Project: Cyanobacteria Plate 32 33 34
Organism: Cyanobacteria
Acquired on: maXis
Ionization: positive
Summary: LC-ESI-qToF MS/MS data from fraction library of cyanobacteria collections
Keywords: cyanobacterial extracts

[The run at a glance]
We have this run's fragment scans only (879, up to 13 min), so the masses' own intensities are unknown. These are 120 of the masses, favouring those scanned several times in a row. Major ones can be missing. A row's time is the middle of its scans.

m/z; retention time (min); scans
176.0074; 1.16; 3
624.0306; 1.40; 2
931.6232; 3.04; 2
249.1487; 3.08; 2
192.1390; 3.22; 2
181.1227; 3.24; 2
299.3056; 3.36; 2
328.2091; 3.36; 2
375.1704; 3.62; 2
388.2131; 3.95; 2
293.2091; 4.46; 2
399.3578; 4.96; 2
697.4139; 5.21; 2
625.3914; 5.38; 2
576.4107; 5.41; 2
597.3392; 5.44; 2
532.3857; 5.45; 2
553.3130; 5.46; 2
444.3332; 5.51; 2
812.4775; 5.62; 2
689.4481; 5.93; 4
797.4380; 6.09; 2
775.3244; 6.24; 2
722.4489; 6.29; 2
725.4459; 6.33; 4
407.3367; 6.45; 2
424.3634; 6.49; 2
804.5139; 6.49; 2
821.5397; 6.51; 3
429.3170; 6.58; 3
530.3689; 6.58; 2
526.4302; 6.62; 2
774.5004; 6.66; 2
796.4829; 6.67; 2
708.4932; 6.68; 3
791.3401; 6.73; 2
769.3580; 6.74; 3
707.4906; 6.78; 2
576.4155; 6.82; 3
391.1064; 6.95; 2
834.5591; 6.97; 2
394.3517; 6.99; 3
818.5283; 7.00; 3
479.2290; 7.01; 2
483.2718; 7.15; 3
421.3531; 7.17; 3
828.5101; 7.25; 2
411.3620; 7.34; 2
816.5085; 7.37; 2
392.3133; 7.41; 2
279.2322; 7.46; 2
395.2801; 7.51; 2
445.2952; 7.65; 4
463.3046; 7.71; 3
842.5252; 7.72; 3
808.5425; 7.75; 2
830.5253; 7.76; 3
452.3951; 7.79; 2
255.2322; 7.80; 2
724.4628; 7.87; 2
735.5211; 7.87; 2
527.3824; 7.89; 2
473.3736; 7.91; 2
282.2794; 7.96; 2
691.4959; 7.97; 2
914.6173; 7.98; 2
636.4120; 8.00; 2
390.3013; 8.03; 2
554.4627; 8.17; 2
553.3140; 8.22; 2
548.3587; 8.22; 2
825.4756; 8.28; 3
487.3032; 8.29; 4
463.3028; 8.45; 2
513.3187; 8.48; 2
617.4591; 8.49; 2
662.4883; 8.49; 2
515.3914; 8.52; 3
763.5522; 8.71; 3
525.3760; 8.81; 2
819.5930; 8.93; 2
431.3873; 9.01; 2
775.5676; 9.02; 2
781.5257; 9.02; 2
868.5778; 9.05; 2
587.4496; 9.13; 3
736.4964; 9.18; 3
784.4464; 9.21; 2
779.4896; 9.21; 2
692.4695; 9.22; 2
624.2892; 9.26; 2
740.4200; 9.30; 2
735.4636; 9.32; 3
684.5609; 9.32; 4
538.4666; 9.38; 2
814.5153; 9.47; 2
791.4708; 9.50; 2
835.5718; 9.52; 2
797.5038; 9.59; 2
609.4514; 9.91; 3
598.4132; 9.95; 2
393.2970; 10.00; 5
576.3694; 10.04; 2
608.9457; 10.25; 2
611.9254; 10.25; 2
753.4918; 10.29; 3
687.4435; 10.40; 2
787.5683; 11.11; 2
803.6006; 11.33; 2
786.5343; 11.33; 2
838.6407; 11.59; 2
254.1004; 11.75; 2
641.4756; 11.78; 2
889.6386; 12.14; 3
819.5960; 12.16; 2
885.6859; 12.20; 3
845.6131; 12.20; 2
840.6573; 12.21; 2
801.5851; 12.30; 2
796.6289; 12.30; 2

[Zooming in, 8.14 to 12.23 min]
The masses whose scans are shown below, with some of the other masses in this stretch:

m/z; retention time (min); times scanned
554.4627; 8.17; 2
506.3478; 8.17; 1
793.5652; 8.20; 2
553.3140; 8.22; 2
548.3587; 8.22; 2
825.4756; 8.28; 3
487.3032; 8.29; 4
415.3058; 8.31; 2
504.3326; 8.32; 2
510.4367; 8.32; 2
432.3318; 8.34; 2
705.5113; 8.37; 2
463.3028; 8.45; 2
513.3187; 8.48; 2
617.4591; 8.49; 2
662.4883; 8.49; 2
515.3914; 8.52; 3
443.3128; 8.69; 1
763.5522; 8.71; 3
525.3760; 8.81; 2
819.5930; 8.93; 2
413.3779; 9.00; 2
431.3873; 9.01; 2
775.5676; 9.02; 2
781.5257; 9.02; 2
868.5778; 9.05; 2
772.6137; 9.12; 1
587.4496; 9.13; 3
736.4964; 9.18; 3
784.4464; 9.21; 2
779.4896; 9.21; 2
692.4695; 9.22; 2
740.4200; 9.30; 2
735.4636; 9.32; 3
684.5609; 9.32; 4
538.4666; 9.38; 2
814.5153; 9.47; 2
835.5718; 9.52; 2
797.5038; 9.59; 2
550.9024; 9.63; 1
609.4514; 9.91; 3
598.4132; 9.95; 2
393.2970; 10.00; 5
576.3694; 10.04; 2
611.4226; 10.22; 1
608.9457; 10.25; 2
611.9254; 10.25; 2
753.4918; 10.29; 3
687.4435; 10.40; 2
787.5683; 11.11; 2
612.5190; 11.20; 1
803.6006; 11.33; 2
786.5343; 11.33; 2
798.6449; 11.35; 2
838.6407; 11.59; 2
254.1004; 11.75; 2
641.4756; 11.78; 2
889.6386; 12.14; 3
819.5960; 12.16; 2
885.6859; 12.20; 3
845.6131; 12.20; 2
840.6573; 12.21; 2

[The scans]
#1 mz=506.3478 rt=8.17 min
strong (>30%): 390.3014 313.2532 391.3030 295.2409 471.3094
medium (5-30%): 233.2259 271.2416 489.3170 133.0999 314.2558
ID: Best ion formula, uncertain: C29H48NO6+.
Structure candidates for C29H44O6 [M+NH4]+, most likely first:
- 0.14 CC(=O)OC1CC2C3(C)CCC4C(C)(C)CCCC4(C)C3CC(O)C2(C)C2C1=COC2OC(C)=O
- 0.07 CC(=O)OC1CC2C3(C)CCC4C(C(C)CCC4(C)C)C3CC(O)C2(C)C2C1=COC2OC(C)=O
- 0.79 something else
Peaks:
- m/z 471.3094 C29H43O5+
- m/z 391.3030 C21H43O6+
- m/z 390.3014 C24H40NO3+
- m/z 313.2532 C22H33O+
- m/z 295.2409 C22H31+
- m/z 271.2416 C20H31+
- m/z 233.2259 C17H29+

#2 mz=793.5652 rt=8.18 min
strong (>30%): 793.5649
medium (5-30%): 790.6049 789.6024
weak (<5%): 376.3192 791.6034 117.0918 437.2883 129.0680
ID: Best ion formula, uncertain: C40H82NaO13+. Another ion of the same compound would help confirm this.

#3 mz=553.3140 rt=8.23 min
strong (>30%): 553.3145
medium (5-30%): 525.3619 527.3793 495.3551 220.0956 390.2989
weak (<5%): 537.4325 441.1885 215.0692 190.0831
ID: The ion is C31H46NaO7+. Another ion of the same compound would help confirm this.

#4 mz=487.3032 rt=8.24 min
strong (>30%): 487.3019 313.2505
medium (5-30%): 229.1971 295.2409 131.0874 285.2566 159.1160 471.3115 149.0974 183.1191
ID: Best ion formula, uncertain: C27H44NaO6+. This scan alone may not settle the call.
Peaks:
- m/z 487.3019 precursor
- m/z 159.1160 C12H15+

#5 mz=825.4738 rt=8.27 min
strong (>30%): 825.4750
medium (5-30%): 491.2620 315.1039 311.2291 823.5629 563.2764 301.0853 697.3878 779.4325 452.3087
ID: Losses from the precursor: C2H6O to 779.4325. No formula scored well. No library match.

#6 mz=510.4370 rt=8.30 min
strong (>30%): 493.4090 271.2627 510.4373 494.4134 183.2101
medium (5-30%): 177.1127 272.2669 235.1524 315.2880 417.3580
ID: Losses from the precursor: NH3 to 493.4090. No formula scored well. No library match.

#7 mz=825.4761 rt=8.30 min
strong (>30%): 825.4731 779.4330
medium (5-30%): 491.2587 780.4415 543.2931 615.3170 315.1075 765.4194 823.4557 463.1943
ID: Losses from the precursor: C2H6O to 779.4330. No formula scored well. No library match.

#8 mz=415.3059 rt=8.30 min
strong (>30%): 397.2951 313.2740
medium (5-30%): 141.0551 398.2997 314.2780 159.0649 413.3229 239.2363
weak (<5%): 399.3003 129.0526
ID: Best ion formula, uncertain: C23H43O6+.
Peaks:
- m/z 397.2951 C23H41O5+
- m/z 313.2740 C19H37O3+
- m/z 239.2363 C16H31O+
- m/z 159.0649 C7H11O4+
- m/z 141.0551 C7H9O3+

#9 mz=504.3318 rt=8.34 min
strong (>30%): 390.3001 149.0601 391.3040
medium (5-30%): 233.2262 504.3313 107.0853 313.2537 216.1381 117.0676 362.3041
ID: The ion is C29H46NO6+. This scan alone may not settle the call.
Peaks:
- m/z 504.3313 precursor
- m/z 390.3001 C24H40NO3+
- m/z 362.3041 C23H40NO2+
- m/z 313.2537 C22H33O+
- m/z 233.2262 C17H29+
- m/z 216.1381 C14H18NO+
- m/z 149.0601 C9H9O2+
- m/z 107.0853 C8H11+

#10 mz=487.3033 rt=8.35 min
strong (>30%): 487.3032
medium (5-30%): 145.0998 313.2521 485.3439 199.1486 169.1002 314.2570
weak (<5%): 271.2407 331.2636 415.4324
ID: Best ion formula, uncertain: C27H44NaO6+. This scan alone may not settle the call.
Peaks:
- m/z 487.3032 precursor
- m/z 331.2636 C22H35O2+
- m/z 199.1486 C15H19+
- m/z 169.1002 C13H13+

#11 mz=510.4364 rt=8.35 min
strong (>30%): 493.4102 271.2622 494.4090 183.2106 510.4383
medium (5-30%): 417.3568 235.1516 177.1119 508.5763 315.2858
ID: Losses from the precursor: NH3 to 493.4102. No formula scored well. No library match.

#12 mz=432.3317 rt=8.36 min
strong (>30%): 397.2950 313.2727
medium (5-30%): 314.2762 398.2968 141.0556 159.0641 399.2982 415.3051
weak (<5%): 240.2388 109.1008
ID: Best ion formula, uncertain: C23H46NO6+.
Peaks:
- m/z 415.3051 C23H43O6+
- m/z 397.2950 C23H41O5+
- m/z 313.2727 C19H37O3+
- m/z 159.0641 C7H11O4+
- m/z 141.0556 C7H9O3+

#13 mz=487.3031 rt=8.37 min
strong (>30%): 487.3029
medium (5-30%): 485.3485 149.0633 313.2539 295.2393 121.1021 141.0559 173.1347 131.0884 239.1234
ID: Best ion formula, uncertain: C27H44NaO6+.

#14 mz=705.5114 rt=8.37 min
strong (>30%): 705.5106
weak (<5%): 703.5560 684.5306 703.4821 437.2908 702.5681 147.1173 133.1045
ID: Best ion formula, uncertain: C36H74NaO11+. Another ion of the same compound would help confirm this.

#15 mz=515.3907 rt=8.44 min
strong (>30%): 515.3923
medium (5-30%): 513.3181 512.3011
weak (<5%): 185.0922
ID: Best ion formula, uncertain: C27H56NaO7+. Another ion of the same compound would help confirm this.

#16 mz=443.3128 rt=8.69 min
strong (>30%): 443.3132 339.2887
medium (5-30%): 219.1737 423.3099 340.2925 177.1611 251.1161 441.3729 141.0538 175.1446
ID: Best ion formula, uncertain: C26H44NaO4+.
Structure candidates for C26H44O4 [M+Na]+, most likely first:
- 0.26 Obeticholic acid, CCC1C(O)C2C3CCC(C(C)CCC(=O)O)C3(C)CCC2C2(C)CCC(O)CC12
- 0.05 CCOC(=O)CCC(C)C1CCC2C3CCC4CC(O)CCC4(C)C3CC(O)C12C
- 0.69 something else
Peaks:
- m/z 443.3132 precursor
- m/z 219.1737 C15H23O+
- m/z 141.0538 C7H9O3+

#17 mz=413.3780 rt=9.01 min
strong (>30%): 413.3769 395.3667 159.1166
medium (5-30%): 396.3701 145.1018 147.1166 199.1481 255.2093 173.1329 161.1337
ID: Best ion formula, uncertain: C29H49O+.
Peaks:
- m/z 413.3769 precursor
- m/z 395.3667 C29H47+
- m/z 255.2093 C19H27+
- m/z 199.1481 C15H19+
- m/z 173.1329 C13H17+
- m/z 159.1166 C12H15+
- m/z 147.1166 C11H15+
- m/z 145.1018 C11H13+

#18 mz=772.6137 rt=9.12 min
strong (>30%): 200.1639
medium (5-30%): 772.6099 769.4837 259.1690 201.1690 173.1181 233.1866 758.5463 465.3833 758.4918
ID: No formula scored well. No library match.

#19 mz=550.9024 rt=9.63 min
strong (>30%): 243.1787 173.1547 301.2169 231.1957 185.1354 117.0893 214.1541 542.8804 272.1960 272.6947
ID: By mass alone: 173.1547 C10H21O2+. No formula scored well. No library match.

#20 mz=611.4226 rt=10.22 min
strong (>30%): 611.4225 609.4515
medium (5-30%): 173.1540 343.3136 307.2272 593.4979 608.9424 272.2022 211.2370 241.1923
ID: By mass alone: 173.1540 C10H21O2+. No formula scored well. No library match.

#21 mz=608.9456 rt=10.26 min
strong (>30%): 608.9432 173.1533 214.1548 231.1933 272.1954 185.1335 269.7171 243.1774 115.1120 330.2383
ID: No formula scored well. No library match.

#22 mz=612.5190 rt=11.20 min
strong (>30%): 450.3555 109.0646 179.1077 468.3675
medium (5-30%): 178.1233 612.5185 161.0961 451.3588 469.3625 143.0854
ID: By mass alone: 143.0854 C11H11+. No formula scored well. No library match.

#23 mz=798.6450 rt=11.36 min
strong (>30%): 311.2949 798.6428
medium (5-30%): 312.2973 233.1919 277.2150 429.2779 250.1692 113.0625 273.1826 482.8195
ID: No formula scored well. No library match.

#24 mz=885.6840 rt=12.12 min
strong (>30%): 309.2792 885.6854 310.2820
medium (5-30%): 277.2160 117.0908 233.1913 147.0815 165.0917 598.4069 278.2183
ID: C50H94NO11+; most likely C50H90O11 as [M+NH4]+. No structure assigned. What was isolated is the M+1 isotope of that ion.

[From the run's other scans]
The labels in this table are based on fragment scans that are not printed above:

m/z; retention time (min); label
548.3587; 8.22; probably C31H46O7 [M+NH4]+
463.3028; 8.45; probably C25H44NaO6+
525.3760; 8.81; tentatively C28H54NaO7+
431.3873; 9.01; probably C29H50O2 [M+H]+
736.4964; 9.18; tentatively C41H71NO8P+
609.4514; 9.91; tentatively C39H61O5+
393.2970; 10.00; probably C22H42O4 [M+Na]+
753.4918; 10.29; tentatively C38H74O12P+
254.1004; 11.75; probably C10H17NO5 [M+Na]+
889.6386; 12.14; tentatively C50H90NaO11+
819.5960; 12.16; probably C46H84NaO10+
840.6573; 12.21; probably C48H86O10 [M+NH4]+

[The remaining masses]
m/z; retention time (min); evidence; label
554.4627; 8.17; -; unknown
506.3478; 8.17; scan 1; tentatively C29H48NO6+
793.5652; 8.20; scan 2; tentatively C40H82NaO13+
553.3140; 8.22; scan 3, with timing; probably [M+Na]+ of the molecule that gives 548.3587 (C31H46O7)
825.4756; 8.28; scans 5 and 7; unknown
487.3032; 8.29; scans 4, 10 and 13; tentatively C27H44NaO6+
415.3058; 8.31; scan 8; tentatively C23H43O6+
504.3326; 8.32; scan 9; probably C29H46NO6+
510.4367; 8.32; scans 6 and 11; unknown
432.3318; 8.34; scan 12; tentatively C23H46NO6+
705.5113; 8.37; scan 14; tentatively C36H74NaO11+
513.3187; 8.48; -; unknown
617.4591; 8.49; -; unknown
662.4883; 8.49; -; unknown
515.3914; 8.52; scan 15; tentatively C27H56NaO7+
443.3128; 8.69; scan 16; tentatively C26H44NaO4+
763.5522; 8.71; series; likely an ethoxylated polymer, one of a series 44.026 Da apart in neutral mass
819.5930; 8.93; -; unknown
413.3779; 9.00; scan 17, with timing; probably [M+H-H2O]+ of the molecule that gives 431.3873 (C29H50O2)
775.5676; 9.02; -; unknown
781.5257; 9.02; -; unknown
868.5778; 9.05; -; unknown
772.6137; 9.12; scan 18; unknown
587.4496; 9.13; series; likely an ethoxylated polymer, one of a series 44.026 Da apart in neutral mass
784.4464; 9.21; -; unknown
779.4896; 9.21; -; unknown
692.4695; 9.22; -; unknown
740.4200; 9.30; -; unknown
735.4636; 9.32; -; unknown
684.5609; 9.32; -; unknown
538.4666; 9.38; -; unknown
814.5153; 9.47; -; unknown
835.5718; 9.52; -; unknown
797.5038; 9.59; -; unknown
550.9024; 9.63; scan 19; unknown
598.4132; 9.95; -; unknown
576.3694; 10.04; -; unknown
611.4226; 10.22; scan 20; unknown
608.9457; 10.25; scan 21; unknown
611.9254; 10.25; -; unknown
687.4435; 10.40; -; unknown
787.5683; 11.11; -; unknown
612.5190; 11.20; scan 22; unknown
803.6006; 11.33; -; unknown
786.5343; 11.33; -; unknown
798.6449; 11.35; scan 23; unknown
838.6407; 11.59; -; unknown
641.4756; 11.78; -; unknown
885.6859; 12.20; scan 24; perhaps an isotope peak of C50H94NO11+
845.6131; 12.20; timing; probably [M+Na]+ of the molecule that gives 840.6573 (C48H86O10)

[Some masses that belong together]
- At 8.22 min, 2 masses probably come from one molecule, C31H46O7: 548.3587 [M+NH4]+ and 553.3140 [M+Na]+.
- At 9.01 min, 2 masses probably come from one molecule, C29H50O2: 431.3873 [M+H]+ and 413.3779 [M+H-H2O]+.
- At 12.21 min, 2 masses probably come from one molecule, C48H86O10: 840.6573 [M+NH4]+ and 845.6131 [M+Na]+.